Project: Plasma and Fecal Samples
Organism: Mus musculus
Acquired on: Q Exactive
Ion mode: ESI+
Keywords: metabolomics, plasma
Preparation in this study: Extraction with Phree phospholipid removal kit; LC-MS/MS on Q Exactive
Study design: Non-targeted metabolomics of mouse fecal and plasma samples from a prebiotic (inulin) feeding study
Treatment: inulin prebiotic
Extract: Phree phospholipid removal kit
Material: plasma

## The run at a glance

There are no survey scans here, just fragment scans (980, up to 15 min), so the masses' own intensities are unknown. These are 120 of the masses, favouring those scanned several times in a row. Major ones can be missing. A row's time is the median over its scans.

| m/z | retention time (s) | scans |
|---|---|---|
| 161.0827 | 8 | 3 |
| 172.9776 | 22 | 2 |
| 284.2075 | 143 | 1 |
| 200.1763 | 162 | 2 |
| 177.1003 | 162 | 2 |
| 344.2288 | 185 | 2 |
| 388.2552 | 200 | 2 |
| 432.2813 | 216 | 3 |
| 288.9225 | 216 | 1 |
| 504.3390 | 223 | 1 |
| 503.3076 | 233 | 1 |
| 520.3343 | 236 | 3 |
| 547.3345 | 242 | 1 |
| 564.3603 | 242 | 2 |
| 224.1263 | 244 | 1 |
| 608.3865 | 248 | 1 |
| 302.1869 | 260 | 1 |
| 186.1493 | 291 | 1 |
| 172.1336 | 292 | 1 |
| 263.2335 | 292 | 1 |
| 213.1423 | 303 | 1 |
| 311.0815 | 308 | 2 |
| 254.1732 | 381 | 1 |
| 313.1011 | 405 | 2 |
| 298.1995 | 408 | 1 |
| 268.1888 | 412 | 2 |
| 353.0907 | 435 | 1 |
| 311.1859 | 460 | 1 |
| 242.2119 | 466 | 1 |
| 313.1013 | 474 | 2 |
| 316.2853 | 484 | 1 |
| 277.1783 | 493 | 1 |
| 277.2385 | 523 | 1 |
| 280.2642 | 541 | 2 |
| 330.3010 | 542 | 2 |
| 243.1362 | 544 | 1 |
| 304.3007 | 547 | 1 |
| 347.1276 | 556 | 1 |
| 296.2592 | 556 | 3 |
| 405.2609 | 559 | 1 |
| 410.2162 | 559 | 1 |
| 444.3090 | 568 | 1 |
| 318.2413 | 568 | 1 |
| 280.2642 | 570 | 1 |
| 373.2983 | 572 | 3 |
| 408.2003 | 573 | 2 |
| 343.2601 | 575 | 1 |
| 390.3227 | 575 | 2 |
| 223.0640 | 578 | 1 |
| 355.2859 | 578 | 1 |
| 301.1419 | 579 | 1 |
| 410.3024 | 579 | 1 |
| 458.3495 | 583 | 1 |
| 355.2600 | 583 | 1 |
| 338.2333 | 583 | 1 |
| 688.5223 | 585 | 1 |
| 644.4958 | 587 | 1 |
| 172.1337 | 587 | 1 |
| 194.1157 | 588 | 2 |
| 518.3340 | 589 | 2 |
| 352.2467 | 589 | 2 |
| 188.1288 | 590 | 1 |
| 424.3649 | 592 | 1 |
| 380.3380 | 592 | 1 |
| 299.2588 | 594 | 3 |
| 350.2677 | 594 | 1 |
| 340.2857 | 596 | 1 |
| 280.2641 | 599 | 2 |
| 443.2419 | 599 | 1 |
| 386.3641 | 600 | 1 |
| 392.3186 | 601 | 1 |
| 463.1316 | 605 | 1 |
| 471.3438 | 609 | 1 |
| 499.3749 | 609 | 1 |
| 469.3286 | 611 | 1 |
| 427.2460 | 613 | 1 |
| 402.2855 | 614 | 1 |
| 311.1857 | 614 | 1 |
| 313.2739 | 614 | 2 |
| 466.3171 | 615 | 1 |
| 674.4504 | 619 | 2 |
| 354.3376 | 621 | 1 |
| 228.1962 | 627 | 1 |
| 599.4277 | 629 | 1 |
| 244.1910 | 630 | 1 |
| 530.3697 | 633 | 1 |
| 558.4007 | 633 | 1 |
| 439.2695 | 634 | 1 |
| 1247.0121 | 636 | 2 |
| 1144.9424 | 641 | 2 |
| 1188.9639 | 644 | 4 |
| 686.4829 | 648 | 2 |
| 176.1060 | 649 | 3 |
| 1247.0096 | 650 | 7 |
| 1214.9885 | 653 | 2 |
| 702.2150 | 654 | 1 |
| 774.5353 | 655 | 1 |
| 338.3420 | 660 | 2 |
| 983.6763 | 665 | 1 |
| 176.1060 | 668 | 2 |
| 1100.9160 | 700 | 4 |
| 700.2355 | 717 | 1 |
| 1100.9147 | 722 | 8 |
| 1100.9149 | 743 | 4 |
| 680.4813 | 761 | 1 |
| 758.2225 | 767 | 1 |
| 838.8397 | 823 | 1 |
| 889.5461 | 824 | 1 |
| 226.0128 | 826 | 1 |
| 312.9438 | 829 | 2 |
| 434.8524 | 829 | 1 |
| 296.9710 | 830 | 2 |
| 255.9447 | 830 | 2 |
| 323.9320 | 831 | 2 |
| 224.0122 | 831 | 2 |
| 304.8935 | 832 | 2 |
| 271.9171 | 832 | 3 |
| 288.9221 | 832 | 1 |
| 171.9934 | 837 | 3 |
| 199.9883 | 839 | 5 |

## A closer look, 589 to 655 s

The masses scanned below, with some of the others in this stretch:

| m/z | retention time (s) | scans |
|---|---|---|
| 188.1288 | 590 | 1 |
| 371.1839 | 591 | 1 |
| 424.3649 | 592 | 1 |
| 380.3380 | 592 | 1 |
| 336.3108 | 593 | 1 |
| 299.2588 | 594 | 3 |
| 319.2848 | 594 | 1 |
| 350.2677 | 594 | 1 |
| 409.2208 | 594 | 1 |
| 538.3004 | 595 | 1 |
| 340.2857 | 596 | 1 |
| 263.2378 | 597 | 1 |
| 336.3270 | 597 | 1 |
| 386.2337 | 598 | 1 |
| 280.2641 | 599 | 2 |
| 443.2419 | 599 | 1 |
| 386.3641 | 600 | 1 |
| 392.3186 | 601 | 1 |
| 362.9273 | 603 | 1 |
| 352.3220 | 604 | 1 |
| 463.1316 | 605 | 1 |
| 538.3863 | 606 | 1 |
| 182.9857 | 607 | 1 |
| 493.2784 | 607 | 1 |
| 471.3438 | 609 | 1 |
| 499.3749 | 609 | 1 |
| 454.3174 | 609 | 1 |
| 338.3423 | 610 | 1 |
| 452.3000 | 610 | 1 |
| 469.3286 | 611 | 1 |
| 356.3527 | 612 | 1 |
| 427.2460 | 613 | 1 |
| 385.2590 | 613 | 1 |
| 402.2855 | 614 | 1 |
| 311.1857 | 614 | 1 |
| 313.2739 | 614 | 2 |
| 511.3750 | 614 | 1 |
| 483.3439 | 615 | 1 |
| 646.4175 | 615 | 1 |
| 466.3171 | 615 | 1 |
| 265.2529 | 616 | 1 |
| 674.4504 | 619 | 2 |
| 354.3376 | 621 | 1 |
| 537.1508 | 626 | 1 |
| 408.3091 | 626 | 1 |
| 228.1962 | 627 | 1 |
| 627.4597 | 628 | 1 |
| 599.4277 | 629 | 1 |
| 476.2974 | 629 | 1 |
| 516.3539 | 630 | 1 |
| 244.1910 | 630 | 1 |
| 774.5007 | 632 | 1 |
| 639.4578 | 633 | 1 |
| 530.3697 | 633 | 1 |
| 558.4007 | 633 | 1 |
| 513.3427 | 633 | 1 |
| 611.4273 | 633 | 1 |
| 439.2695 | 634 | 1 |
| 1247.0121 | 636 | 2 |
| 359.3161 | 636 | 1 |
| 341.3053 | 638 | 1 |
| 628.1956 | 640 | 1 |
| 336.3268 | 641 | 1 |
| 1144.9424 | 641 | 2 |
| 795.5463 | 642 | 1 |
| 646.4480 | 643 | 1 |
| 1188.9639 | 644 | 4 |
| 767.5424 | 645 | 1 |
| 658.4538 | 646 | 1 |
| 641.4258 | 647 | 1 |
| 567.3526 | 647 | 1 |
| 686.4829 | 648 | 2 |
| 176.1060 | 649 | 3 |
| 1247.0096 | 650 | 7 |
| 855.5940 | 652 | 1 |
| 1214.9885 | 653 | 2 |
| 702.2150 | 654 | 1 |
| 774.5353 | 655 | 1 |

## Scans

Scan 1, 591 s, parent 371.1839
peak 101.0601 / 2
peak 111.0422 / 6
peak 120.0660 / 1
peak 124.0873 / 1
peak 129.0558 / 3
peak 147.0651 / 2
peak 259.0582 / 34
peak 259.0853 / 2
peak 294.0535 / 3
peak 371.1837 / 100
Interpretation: Best ion formula, uncertain: C20H28NaO5+. This scan alone may not settle the call. Estimated probability 0.72.
Peak formulas, by exact mass: 371.1837: precursor; 259.0582: C12H12NaO5+; 147.0651: C6H11O4+; 129.0558: C6H9O3+; 111.0422: C4H8NaO2+; 101.0601: C5H9O2+

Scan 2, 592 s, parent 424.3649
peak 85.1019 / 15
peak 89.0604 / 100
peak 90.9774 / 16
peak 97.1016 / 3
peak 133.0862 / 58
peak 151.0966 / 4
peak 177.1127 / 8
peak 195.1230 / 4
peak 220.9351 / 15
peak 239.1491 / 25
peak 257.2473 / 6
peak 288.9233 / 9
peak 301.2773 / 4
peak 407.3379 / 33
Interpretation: [M+NH4]+ of C22H46O6; probably Laureth-5, CCCCCCCCCCCCOCCOCCOCCOCCOCCO or a near isomer. Estimated probability 0.80. Class: Organooxygen compounds.
Peak formulas, by exact mass: 407.3379: C22H47O6+ (NH3 lost); 239.1491: C10H23O6+; 195.1230: C8H19O5+; 151.0966: C6H15O4+; 85.1019: C6H13+

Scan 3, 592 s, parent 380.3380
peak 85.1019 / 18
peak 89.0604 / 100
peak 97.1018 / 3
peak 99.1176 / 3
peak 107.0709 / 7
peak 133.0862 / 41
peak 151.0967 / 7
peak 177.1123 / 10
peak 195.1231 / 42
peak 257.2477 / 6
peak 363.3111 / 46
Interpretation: [M+NH4]+ of C20H42O5; probably 3,6,9,12-Tetraoxatetracosan-1-ol, CCCCCCCCCCCCOCCOCCOCCOCCO or a near isomer. Estimated probability 0.83. Class: Organooxygen compounds.
Peak formulas, by exact mass: 363.3111: C20H43O5+ (NH3 lost); 195.1231: C8H19O5+; 151.0967: C6H15O4+; 107.0709: C4H11O3+; 85.1019: C6H13+

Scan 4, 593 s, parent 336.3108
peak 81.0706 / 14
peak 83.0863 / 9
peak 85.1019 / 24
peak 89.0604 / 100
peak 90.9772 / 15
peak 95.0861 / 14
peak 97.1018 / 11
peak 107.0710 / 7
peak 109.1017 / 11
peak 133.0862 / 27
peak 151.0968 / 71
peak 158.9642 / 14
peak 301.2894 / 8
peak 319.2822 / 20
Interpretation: [M+NH4]+ of C18H38O4; probably Triethylene Glycol Monododecyl Ether, CCCCCCCCCCCCOCCOCCOCCO or a near isomer. Estimated probability 0.77.
Peak formulas, by exact mass: 151.0968: C6H15O4+; 109.1017: C8H13+; 107.0710: C4H11O3+; 97.1018: C7H13+; 95.0861: C7H11+; 85.1019: C6H13+; 83.0863: C6H11+; 81.0706: C6H9+

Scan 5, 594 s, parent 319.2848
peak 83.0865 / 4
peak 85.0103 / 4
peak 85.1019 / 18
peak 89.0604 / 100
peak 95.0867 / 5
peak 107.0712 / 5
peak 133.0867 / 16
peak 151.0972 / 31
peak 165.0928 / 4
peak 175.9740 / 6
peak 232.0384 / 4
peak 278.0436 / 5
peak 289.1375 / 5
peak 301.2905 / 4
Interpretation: Elutes with scan 4, and the two masses fit one molecule, C18H38O4, as [M+NH4]+ there and [M+H]+ here. [M+H]+ of C18H38O4; probably Triethylene Glycol Monododecyl Ether, CCCCCCCCCCCCOCCOCCOCCO or a near isomer. Estimated probability 0.79. Class: Organooxygen compounds.
Peak formulas, by exact mass: 151.0972: C6H15O4+; 107.0712: C4H11O3+; 95.0867: C7H11+; 85.1019: C6H13+; 83.0865: C6H11+

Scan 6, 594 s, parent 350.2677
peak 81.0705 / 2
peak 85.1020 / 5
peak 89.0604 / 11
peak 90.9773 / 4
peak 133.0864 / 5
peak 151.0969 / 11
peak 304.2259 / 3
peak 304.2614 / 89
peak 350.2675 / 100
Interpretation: Fragments with one fitting formula: 133.0864 C6H13O3+, 89.0604 C4H9O2+, 85.1020 C6H13+. Ranked ion formulas (unconfirmed): C19H37NNaO3+ 0.10. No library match.

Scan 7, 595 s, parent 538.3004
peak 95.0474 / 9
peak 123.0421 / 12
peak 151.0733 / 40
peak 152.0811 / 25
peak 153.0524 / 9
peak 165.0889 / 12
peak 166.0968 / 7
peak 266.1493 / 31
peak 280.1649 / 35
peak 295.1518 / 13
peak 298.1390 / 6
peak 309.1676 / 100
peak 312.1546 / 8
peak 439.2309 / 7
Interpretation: Ranked ion formulas (unconfirmed): C26H45NNaO9+ 0.22. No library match.

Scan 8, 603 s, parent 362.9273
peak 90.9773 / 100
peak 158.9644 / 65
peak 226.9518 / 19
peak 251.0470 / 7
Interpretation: Likely salt cluster ion. Estimated probability 0.94.

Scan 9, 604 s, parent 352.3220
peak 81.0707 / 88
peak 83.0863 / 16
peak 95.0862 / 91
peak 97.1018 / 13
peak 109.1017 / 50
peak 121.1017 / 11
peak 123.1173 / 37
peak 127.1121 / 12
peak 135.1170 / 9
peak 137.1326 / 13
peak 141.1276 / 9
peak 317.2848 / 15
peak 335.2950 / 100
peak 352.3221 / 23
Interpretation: Tentatively the lipid FA 22:3 (C22H38O2, [M+NH4]+). Estimated probability 0.55.
Peak formulas, by exact mass: 352.3221: precursor; 335.2950: C22H39O2+ (NH3 lost); 317.2848: C22H37O+ (H2O + NH3 lost); 141.1276: C9H17O+; 137.1326: C10H17+; 135.1170: C10H15+; 127.1121: C8H15O+; 123.1173: C9H15+; 121.1017: C9H13+; 109.1017: C8H13+; 97.1018: C7H13+; 95.0862: C7H11+; 83.0863: C6H11+; 81.0707: C6H9+

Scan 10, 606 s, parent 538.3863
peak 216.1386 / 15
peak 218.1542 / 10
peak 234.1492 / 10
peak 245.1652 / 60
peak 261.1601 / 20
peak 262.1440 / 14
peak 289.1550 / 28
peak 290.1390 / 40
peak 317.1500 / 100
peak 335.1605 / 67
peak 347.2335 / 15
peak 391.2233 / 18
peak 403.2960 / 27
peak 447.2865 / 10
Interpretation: Ranked ion formulas (unconfirmed): C29H52N3O6+ 0.18. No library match.

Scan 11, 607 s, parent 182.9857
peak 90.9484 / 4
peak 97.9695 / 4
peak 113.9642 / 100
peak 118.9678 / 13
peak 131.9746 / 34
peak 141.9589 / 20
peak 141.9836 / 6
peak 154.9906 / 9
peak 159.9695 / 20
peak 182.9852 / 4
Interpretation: Likely inorganic or metal-containing ion. Estimated probability 0.80.

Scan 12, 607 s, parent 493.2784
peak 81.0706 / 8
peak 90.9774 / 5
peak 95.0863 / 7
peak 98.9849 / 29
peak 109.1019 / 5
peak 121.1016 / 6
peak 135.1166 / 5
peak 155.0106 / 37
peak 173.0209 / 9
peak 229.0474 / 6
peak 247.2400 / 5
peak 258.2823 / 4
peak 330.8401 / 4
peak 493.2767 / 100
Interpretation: Fragments with one fitting formula: 121.1016 C9H13+, 109.1019 C8H13+, 95.0863 C7H11+, 81.0706 C6H9+. Formula: undetermined. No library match.

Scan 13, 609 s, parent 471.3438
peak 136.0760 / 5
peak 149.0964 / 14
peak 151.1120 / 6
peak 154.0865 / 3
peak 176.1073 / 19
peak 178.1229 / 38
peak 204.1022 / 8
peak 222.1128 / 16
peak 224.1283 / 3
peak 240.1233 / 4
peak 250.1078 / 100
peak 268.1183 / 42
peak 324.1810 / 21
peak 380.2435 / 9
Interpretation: Best ion formula, uncertain: C25H47N2O6+. This ion alone may not settle the call. Estimated probability 0.57.
Peak formulas, by exact mass: 250.1078: C13H16NO4+; 240.1233: C12H18NO4+; 222.1128: C12H16NO3+; 204.1022: C12H14NO2+; 178.1229: C11H16NO+; 176.1073: C11H14NO+; 151.1120: C10H15O+; 149.0964: C10H13O+; 136.0760: C8H10NO+

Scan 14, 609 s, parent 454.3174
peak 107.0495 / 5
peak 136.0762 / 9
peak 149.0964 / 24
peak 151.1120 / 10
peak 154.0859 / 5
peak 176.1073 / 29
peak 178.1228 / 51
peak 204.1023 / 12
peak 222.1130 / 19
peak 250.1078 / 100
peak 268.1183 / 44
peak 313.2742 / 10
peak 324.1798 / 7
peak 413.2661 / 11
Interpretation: Ranked ion formulas (unconfirmed): C25H44NO6+ 0.54. Under C25H44NO6+: peaks explained: 313.2742 C19H37O3+, 268.1183 C13H18NO5+, 222.1130 C12H16NO3+, 204.1023 C12H14NO2+, 178.1228 C11H16NO+, 176.1073 C11H14NO+, 151.1120 C10H15O+, 149.0964 C10H13O+, 136.0762 C8H10NO+, 107.0495 C7H7O+. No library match.

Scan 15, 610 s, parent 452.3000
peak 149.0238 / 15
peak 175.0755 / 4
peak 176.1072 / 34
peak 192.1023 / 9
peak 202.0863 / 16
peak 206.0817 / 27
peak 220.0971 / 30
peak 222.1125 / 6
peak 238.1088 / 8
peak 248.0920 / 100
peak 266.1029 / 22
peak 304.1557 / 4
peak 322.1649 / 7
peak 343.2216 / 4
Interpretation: Best ion formula, uncertain: C25H42NO6+. This ion alone may not settle the call. Estimated probability 0.50.
Peak formulas, by exact mass: 266.1029: C13H16NO5+; 248.0920: C13H14NO4+; 238.1088: C12H16NO4+; 222.1125: C12H16NO3+; 220.0971: C12H14NO3+; 206.0817: C11H12NO3+; 202.0863: C12H12NO2+; 192.1023: C11H14NO2+; 176.1072: C11H14NO+; 175.0755: C11H11O2+; 149.0238: C8H5O3+

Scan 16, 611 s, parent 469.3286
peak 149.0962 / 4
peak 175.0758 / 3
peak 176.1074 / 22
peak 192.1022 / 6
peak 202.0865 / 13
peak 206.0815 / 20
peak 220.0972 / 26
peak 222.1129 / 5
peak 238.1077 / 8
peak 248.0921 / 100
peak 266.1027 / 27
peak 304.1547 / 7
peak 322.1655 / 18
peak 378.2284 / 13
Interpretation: Likely formula C25H41NO6 ([M+NH4]+, ion C25H45N2O6+). Estimated probability 0.81.
Peak formulas, by exact mass: 248.0921: C13H14NO4+; 238.1077: C12H16NO4+; 222.1129: C12H16NO3+; 220.0972: C12H14NO3+; 206.0815: C11H12NO3+; 202.0865: C12H12NO2+; 192.1022: C11H14NO2+; 176.1074: C11H14NO+; 149.0962: C10H13O+

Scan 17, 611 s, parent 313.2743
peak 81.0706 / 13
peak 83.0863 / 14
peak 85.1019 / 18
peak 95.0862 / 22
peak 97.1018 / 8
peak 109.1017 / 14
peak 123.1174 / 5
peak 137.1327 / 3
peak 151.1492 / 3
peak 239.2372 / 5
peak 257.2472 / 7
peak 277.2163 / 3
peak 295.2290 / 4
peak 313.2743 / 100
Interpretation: Likely the lipid MG 16:0 (C19H38O4, [M+H-H2O]+). Estimated probability 0.76.
Peak formulas, by exact mass: 313.2743: precursor; 239.2372: C16H31O+ (C3H6O2 lost); 151.1492: C11H19+; 137.1327: C10H17+; 123.1174: C9H15+; 109.1017: C8H13+; 97.1018: C7H13+; 95.0862: C7H11+; 85.1019: C6H13+; 83.0863: C6H11+; 81.0706: C6H9+

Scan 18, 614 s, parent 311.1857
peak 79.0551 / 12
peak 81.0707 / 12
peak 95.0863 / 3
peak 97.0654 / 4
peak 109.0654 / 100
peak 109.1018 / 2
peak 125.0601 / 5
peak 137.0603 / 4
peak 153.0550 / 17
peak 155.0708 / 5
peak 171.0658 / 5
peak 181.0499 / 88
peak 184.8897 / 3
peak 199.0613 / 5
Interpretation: Likely formula C17H26O5 ([M+H]+, ion C17H27O5+). Estimated probability 0.89.
Candidates for C17H26O5 [M+H]+, with the chance of each: CC(C)COC(=O)C1=C(C(=O)OCC(C)C)C2(C)CCC1O2, p=0.11; dibutyl 3-oxatricyclo[3.2.1.02,4]octane-6,7-dicarboxylate, CCCCOC(=O)C1C2CC(C3OC23)C1C(=O)OCCCC, p=0.05; something else, p=0.84
Peak formulas, by exact mass: 199.0613: C9H11O5+; 181.0499: C9H9O4+; 171.0658: C8H11O4+; 155.0708: C8H11O3+; 153.0550: C8H9O3+; 137.0603: C8H9O2+; 125.0601: C7H9O2+; 109.0654: C7H9O+; 81.0707: C6H9+; 79.0551: C6H7+

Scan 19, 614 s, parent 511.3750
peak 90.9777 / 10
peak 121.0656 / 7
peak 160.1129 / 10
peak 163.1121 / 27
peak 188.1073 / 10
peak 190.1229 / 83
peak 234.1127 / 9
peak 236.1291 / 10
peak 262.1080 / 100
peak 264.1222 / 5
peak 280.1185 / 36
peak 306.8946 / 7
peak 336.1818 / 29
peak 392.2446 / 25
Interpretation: Ranked ion formulas (unconfirmed): C28H51N2O6+ 0.56. Under C28H51N2O6+: fragments: 280.1185 C14H18NO5+, 262.1080 C14H16NO4+, 236.1291 C13H18NO3+, 234.1127 C13H16NO3+, 190.1229 C12H16NO+, 188.1073 C12H14NO+, 163.1121 C11H15O+, 160.1129 C11H14N+, 121.0656 C8H9O+. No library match.

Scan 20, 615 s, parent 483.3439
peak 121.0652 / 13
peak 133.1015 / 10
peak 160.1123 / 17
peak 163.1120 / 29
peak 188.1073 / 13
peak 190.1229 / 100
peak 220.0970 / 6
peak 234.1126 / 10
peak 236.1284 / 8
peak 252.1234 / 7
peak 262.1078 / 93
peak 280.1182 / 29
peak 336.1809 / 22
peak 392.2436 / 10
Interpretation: Ranked ion formulas (unconfirmed): C26H47N2O6+ 0.51. Top candidate: [M+NH4]+ of C26H43NO6. Under C26H47N2O6+: assigned product ions: 262.1078 C14H16NO4+, 252.1234 C13H18NO4+, 236.1284 C13H18NO3+, 234.1126 C13H16NO3+, 220.0970 C12H14NO3+, 190.1229 C12H16NO+, 188.1073 C12H14NO+, 163.1120 C11H15O+, 160.1123 C11H14N+, 133.1015 C10H13+, 121.0652 C8H9O+. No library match.

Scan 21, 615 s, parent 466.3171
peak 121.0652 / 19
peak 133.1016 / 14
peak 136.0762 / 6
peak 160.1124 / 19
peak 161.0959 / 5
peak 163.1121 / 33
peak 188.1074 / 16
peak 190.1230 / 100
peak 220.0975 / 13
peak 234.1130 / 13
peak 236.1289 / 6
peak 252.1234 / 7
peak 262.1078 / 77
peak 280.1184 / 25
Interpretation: Ranked ion formulas (unconfirmed): C26H44NO6+ 0.79. Under C26H44NO6+: fragments: 280.1184 C14H18NO5+, 252.1234 C13H18NO4+, 236.1289 C13H18NO3+, 234.1130 C13H16NO3+, 220.0975 C12H14NO3+, 190.1230 C12H16NO+, 188.1074 C12H14NO+, 163.1121 C11H15O+, 161.0959 C11H13O+, 160.1124 C11H14N+, 136.0762 C8H10NO+, 133.1016 C10H13+, 121.0652 C8H9O+. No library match.

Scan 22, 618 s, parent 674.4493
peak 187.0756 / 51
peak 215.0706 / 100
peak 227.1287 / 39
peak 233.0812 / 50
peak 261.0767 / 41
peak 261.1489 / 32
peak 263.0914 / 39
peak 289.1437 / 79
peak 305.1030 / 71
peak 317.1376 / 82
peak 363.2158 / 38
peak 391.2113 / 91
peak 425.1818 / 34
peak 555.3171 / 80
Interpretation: Formula: undetermined. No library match.

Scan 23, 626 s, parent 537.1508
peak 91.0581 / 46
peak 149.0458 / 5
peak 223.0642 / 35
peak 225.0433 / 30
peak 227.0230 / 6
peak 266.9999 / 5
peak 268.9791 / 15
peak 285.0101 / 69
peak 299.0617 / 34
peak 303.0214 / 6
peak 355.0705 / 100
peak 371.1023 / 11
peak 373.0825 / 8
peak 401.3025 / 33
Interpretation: Likely siloxane background ion. Estimated probability 0.95.

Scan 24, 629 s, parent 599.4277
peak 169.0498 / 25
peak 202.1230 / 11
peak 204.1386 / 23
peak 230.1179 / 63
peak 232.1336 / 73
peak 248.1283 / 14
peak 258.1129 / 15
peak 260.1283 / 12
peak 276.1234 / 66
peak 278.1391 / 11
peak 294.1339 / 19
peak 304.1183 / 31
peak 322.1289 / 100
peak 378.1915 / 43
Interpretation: Best ion formula, uncertain: C32H59N2O8+. This ion alone may not settle the call. Estimated probability 0.84.
Peak formulas, by exact mass: 322.1289: C16H20NO6+; 304.1183: C16H18NO5+; 294.1339: C15H20NO5+; 278.1391: C15H20NO4+; 276.1234: C15H18NO4+; 260.1283: C15H18NO3+; 258.1129: C15H16NO3+; 248.1283: C14H18NO3+; 232.1336: C14H18NO2+; 230.1179: C14H16NO2+; 204.1386: C13H18NO+; 202.1230: C13H16NO+; 169.0498: C8H9O4+

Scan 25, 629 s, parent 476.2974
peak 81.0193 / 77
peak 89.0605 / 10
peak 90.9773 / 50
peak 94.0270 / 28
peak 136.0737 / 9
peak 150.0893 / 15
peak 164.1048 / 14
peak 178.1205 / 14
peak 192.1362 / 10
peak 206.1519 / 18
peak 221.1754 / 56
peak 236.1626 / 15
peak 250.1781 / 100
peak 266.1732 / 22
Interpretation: Fragments with one fitting formula: 89.0605 C4H9O2+. Formula: undetermined. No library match.

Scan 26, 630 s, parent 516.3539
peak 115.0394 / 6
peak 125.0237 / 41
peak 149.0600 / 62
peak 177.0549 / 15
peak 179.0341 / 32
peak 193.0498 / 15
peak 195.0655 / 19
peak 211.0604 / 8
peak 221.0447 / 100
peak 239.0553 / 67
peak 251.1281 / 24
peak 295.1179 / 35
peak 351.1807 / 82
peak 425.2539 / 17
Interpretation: Best ion formula, uncertain: C27H50NO8+. Estimated probability 0.54.
Peak formulas, by exact mass: 251.1281: C14H19O4+; 239.0553: C11H11O6+; 221.0447: C11H9O5+; 211.0604: C10H11O5+; 195.0655: C10H11O4+; 193.0498: C10H9O4+; 179.0341: C9H7O4+; 177.0549: C10H9O3+; 149.0600: C9H9O2+; 125.0237: C6H5O3+; 115.0394: C5H7O3+

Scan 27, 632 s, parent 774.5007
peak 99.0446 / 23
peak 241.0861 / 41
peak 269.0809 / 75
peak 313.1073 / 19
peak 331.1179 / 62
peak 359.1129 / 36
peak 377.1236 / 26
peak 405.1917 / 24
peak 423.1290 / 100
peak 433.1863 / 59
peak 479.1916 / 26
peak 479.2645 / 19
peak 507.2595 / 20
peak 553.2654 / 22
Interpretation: Fragments with one fitting formula: 99.0446 C5H7O2+. Formula: undetermined. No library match.

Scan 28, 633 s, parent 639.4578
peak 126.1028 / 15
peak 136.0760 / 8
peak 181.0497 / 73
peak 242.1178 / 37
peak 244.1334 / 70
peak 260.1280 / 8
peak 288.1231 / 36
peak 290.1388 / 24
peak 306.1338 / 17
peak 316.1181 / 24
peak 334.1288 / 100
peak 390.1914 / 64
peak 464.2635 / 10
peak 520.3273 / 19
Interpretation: Fragments with one fitting formula: 136.0760 C8H10NO+, 126.1028 C6H12N3+. Formula: undetermined. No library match.

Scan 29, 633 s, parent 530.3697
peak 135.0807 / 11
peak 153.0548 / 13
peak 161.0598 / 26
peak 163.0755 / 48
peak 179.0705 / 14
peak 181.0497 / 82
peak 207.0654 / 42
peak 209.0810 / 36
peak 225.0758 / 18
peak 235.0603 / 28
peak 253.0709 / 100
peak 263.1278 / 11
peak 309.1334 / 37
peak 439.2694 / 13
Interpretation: Likely formula C28H48O8 ([M+NH4]+, ion C28H52NO8+). Estimated probability 0.88.
Peak formulas, by exact mass: 253.0709: C12H13O6+; 235.0603: C12H11O5+; 225.0758: C11H13O5+; 209.0810: C11H13O4+; 207.0654: C11H11O4+; 181.0497: C9H9O4+; 179.0705: C10H11O3+; 163.0755: C10H11O2+; 161.0598: C10H9O2+; 153.0548: C8H9O3+; 135.0807: C9H11O+

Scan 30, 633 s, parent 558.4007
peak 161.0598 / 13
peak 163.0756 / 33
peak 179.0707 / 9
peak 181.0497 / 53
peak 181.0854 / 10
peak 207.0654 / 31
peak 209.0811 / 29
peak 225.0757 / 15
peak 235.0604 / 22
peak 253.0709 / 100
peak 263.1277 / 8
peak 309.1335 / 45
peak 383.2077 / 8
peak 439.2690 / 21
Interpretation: Tentatively tetrapentyl cyclohexane-1,2,4,5-tetracarboxylate, CCCCCOC(=O)C1CC(C(=O)OCCCCC)C(C(=O)OCCCCC)CC1C(=O)OCCCCC or a related isomer (C30H52O8, [M+NH4]+). Estimated probability 0.51.
Peak formulas, by exact mass: 253.0709: C12H13O6+; 235.0604: C12H11O5+; 209.0811: C11H13O4+; 207.0654: C11H11O4+; 181.0497: C9H9O4+; 179.0707: C10H11O3+; 163.0756: C10H11O2+; 161.0598: C10H9O2+

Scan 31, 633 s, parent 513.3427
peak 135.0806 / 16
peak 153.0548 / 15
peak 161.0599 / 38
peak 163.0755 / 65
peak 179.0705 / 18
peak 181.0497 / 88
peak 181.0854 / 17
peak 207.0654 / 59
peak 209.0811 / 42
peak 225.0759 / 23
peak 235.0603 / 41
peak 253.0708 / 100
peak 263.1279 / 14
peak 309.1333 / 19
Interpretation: Appears at about the same time as scan 29, and together they fit one molecule, C28H48O8, as [M+NH4]+ there and [M+H]+ here. The ion is then C28H49O8+.
Peak formulas, by exact mass: 263.1279: C15H19O4+; 253.0708: C12H13O6+; 235.0603: C12H11O5+; 225.0759: C11H13O5+; 209.0811: C11H13O4+; 207.0654: C11H11O4+; 181.0497: C9H9O4+; 179.0705: C10H11O3+; 163.0755: C10H11O2+; 161.0599: C10H9O2+; 153.0548: C8H9O3+; 135.0806: C9H11O+

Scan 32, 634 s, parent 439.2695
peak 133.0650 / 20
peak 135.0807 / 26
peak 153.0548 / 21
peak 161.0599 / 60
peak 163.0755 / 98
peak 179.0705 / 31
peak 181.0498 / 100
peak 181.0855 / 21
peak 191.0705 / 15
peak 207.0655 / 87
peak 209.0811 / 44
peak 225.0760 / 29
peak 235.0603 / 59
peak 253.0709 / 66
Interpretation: Ranked ion formulas (unconfirmed): C24H39O7+ 0.76. Top candidate: [M+H]+ of C24H38O7. Under C24H39O7+: fragment formulas: 253.0709 C12H13O6+, 235.0603 C12H11O5+, 225.0760 C11H13O5+, 209.0811 C11H13O4+, 207.0655 C11H11O4+, 191.0705 C11H11O3+, 181.0498 C9H9O4+, 179.0705 C10H11O3+, 163.0755 C10H11O2+, 161.0599 C10H9O2+, 153.0548 C8H9O3+, 135.0807 C9H11O+, 133.0650 C9H9O+. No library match.

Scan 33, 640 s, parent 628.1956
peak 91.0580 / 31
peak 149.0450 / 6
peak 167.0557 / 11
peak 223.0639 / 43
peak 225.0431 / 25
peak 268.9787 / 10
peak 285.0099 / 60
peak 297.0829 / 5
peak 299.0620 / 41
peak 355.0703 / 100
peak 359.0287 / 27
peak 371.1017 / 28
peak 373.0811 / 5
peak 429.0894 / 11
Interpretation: Likely siloxane background ion. Estimated probability 0.95.

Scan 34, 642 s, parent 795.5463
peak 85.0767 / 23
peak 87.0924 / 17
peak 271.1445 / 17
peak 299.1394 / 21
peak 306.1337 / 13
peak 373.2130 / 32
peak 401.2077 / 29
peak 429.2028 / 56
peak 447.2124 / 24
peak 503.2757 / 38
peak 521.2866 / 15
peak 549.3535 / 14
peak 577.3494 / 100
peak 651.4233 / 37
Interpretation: Fragments with one fitting formula: 87.0924 C4H11N2+, 85.0767 C4H9N2+. Formula: undetermined. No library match.

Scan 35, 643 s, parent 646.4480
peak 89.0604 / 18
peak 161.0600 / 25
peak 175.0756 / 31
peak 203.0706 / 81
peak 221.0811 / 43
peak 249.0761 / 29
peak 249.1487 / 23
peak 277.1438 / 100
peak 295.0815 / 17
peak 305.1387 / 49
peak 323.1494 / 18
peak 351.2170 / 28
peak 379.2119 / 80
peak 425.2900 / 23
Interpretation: Fragments with one fitting formula: 89.0604 C4H9O2+. Ranked ion formulas (unconfirmed): C34H65NO8P+ 0.12. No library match.

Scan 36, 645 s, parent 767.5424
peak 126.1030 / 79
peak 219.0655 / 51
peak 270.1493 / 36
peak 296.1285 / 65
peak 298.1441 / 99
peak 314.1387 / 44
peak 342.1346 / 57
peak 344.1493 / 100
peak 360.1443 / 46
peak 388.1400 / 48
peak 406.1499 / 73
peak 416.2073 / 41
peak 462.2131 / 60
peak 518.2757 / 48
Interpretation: Fragments with one fitting formula: 126.1030 C6H12N3+. Formula: undetermined. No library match.

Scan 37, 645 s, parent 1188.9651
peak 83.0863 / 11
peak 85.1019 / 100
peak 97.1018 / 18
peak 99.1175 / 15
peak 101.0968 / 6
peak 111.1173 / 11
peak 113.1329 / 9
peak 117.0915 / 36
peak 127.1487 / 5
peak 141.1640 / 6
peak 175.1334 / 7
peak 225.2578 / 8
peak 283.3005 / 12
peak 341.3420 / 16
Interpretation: Fragments with one fitting formula: 141.1640 C10H21+, 117.0915 C6H13O2+, 113.1329 C8H17+, 111.1173 C8H15+, 101.0968 C6H13O+, 99.1175 C7H15+, 97.1018 C7H13+, 85.1019 C6H13+, 83.0863 C6H11+. Formula: undetermined. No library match.

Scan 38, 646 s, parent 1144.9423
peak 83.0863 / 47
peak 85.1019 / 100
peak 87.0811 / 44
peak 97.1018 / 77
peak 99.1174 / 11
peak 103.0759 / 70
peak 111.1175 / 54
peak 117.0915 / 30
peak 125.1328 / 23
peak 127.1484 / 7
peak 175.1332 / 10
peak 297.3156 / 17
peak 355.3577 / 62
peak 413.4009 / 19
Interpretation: Fragments with one fitting formula: 127.1484 C9H19+, 125.1328 C9H17+, 117.0915 C6H13O2+, 111.1175 C8H15+, 103.0759 C5H11O2+, 99.1174 C7H15+, 97.1018 C7H13+, 87.0811 C5H11O+, 85.1019 C6H13+, 83.0863 C6H11+. Formula: undetermined. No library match.

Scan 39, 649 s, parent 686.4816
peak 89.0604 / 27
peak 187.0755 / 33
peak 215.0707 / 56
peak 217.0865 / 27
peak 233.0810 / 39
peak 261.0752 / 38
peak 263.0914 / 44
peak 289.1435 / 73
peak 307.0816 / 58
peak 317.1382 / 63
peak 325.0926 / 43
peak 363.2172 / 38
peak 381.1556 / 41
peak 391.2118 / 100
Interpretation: Fragments with one fitting formula: 89.0604 C4H9O2+. Formula: undetermined. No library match.

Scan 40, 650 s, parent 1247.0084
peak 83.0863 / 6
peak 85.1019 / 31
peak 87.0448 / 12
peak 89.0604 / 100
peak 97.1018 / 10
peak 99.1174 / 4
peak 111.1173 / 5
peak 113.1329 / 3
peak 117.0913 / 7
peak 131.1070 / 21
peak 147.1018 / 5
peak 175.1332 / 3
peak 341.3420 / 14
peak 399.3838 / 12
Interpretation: Fragments with one fitting formula: 131.1070 C7H15O2+, 117.0913 C6H13O2+, 111.1173 C8H15+, 97.1018 C7H13+, 89.0604 C4H9O2+, 87.0448 C4H7O2+, 85.1019 C6H13+, 83.0863 C6H11+. Formula: undetermined. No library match.

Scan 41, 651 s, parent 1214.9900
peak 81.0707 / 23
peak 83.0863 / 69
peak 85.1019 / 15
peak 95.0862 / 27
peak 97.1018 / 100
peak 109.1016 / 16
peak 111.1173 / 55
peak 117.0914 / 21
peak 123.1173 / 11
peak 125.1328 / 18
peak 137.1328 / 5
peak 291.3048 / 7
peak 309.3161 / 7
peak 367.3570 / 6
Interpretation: Fragments with one fitting formula: 137.1328 C10H17+, 125.1328 C9H17+, 123.1173 C9H15+, 117.0914 C6H13O2+, 111.1173 C8H15+, 109.1016 C8H13+, 97.1018 C7H13+, 95.0862 C7H11+, 85.1019 C6H13+, 83.0863 C6H11+, 81.0707 C6H9+. Formula: undetermined. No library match.

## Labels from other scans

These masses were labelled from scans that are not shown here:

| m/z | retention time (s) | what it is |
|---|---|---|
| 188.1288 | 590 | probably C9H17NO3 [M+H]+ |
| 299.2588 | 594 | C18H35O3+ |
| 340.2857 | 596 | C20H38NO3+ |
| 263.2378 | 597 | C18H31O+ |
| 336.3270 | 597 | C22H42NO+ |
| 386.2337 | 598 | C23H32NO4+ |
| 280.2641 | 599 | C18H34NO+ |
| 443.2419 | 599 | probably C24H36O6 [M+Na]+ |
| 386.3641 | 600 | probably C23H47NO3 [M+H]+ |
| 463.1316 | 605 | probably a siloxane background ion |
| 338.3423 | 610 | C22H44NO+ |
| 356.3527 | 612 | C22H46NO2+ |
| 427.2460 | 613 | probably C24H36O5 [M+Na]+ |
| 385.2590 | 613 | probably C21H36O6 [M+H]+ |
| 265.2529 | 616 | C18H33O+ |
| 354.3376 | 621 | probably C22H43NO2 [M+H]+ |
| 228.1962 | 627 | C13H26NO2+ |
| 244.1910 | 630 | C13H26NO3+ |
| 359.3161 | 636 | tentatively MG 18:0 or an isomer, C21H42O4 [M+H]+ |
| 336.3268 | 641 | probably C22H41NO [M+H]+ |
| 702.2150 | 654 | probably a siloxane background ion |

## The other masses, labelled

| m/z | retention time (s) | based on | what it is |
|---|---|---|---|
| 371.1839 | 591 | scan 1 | tentatively C20H28NaO5+ |
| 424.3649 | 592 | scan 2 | likely Laureth-5 or an isomer, C22H46O6 [M+NH4]+, usually a lab contaminant |
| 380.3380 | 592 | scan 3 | likely 3,6,9,12-Tetraoxatetracosan-1-ol or an isomer, C20H42O5 [M+NH4]+, usually a lab contaminant |
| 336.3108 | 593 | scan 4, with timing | probably [M+NH4]+ of the molecule that gives 319.2848 (likely Triethylene Glycol Monododecyl Ether or an isomer), usually a lab contaminant |
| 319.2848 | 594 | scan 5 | likely Triethylene Glycol Monododecyl Ether or an isomer, C18H38O4 [M+H]+, usually a lab contaminant |
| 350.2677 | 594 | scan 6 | not assigned |
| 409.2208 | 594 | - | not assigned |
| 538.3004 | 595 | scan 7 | not assigned |
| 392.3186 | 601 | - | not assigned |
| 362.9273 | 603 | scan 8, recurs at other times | probably a salt cluster ion (perhaps background, or a peak's tail) |
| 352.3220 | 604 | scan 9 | tentatively FA 22:3, C22H38O2 [M+NH4]+ |
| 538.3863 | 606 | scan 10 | not assigned |
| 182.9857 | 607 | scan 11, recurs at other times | probably an inorganic or metal-containing ion (perhaps background, or a peak's tail) |
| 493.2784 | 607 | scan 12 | not assigned |
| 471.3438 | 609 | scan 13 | tentatively C25H47N2O6+ |
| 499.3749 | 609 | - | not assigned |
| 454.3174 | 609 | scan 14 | not assigned |
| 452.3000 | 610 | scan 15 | tentatively C25H42NO6+ |
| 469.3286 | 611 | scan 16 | probably C25H41NO6 [M+NH4]+ |
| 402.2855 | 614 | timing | probably [M+NH4]+ of the molecule that gives 385.2590 (C21H36O6) |
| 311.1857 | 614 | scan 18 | probably C17H26O5 [M+H]+ |
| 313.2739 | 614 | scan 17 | likely MG 16:0, C19H38O4 [M+H-H2O]+ |
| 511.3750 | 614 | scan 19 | not assigned |
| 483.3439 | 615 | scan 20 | not assigned |
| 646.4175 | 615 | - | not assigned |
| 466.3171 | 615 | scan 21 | not assigned |
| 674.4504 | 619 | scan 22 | not assigned |
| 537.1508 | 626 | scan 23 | probably a siloxane background ion |
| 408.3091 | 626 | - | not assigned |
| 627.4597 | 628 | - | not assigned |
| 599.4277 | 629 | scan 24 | tentatively C32H59N2O8+ |
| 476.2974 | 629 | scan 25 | not assigned |
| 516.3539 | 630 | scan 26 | tentatively C27H50NO8+ |
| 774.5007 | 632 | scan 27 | not assigned |
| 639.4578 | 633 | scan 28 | not assigned |
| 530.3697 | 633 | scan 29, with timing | probably [M+NH4]+ of the molecule that gives 513.3427 (C28H48O8) |
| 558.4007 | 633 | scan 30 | tentatively tetrapentyl cyclohexane-1,2,4,5-tetracarboxylate or an isomer, C30H52O8 [M+NH4]+, usually a lab contaminant |
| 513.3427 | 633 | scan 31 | probably C28H48O8 [M+H]+ |
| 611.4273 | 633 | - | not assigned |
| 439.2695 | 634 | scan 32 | not assigned |
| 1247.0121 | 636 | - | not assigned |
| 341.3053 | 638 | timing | probably [M+H-H2O]+ of the molecule that gives 359.3161 (tentatively MG 18:0 or an isomer) |
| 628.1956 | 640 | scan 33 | probably a siloxane background ion |
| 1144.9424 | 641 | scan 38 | not assigned |
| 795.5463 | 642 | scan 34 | not assigned |
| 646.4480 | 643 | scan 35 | not assigned |
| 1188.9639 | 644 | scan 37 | not assigned |
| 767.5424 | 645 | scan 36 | not assigned |
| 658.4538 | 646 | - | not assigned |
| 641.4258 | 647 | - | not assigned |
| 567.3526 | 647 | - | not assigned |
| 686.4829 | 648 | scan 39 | not assigned |
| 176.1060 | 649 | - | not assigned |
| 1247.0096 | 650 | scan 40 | not assigned |
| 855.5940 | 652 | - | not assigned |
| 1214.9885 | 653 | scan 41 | not assigned |
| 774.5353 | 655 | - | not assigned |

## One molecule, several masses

- At 594 s, 2 masses probably come from one molecule, likely Triethylene Glycol Monododecyl Ether or an isomer (C18H38O4), usually a lab contaminant: 319.2848 [M+H]+ and 336.3108 [M+NH4]+.
- At 613 s, 2 masses probably come from one molecule, C21H36O6: 385.2590 [M+H]+ and 402.2855 [M+NH4]+.
- At 633 s, 2 masses probably come from one molecule, C28H48O8: 513.3427 [M+H]+ and 530.3697 [M+NH4]+.
- At 636 s, 2 masses probably come from one molecule, tentatively MG 18:0 or an isomer (C21H42O4): 359.3161 [M+H]+ and 341.3053 [M+H-H2O]+.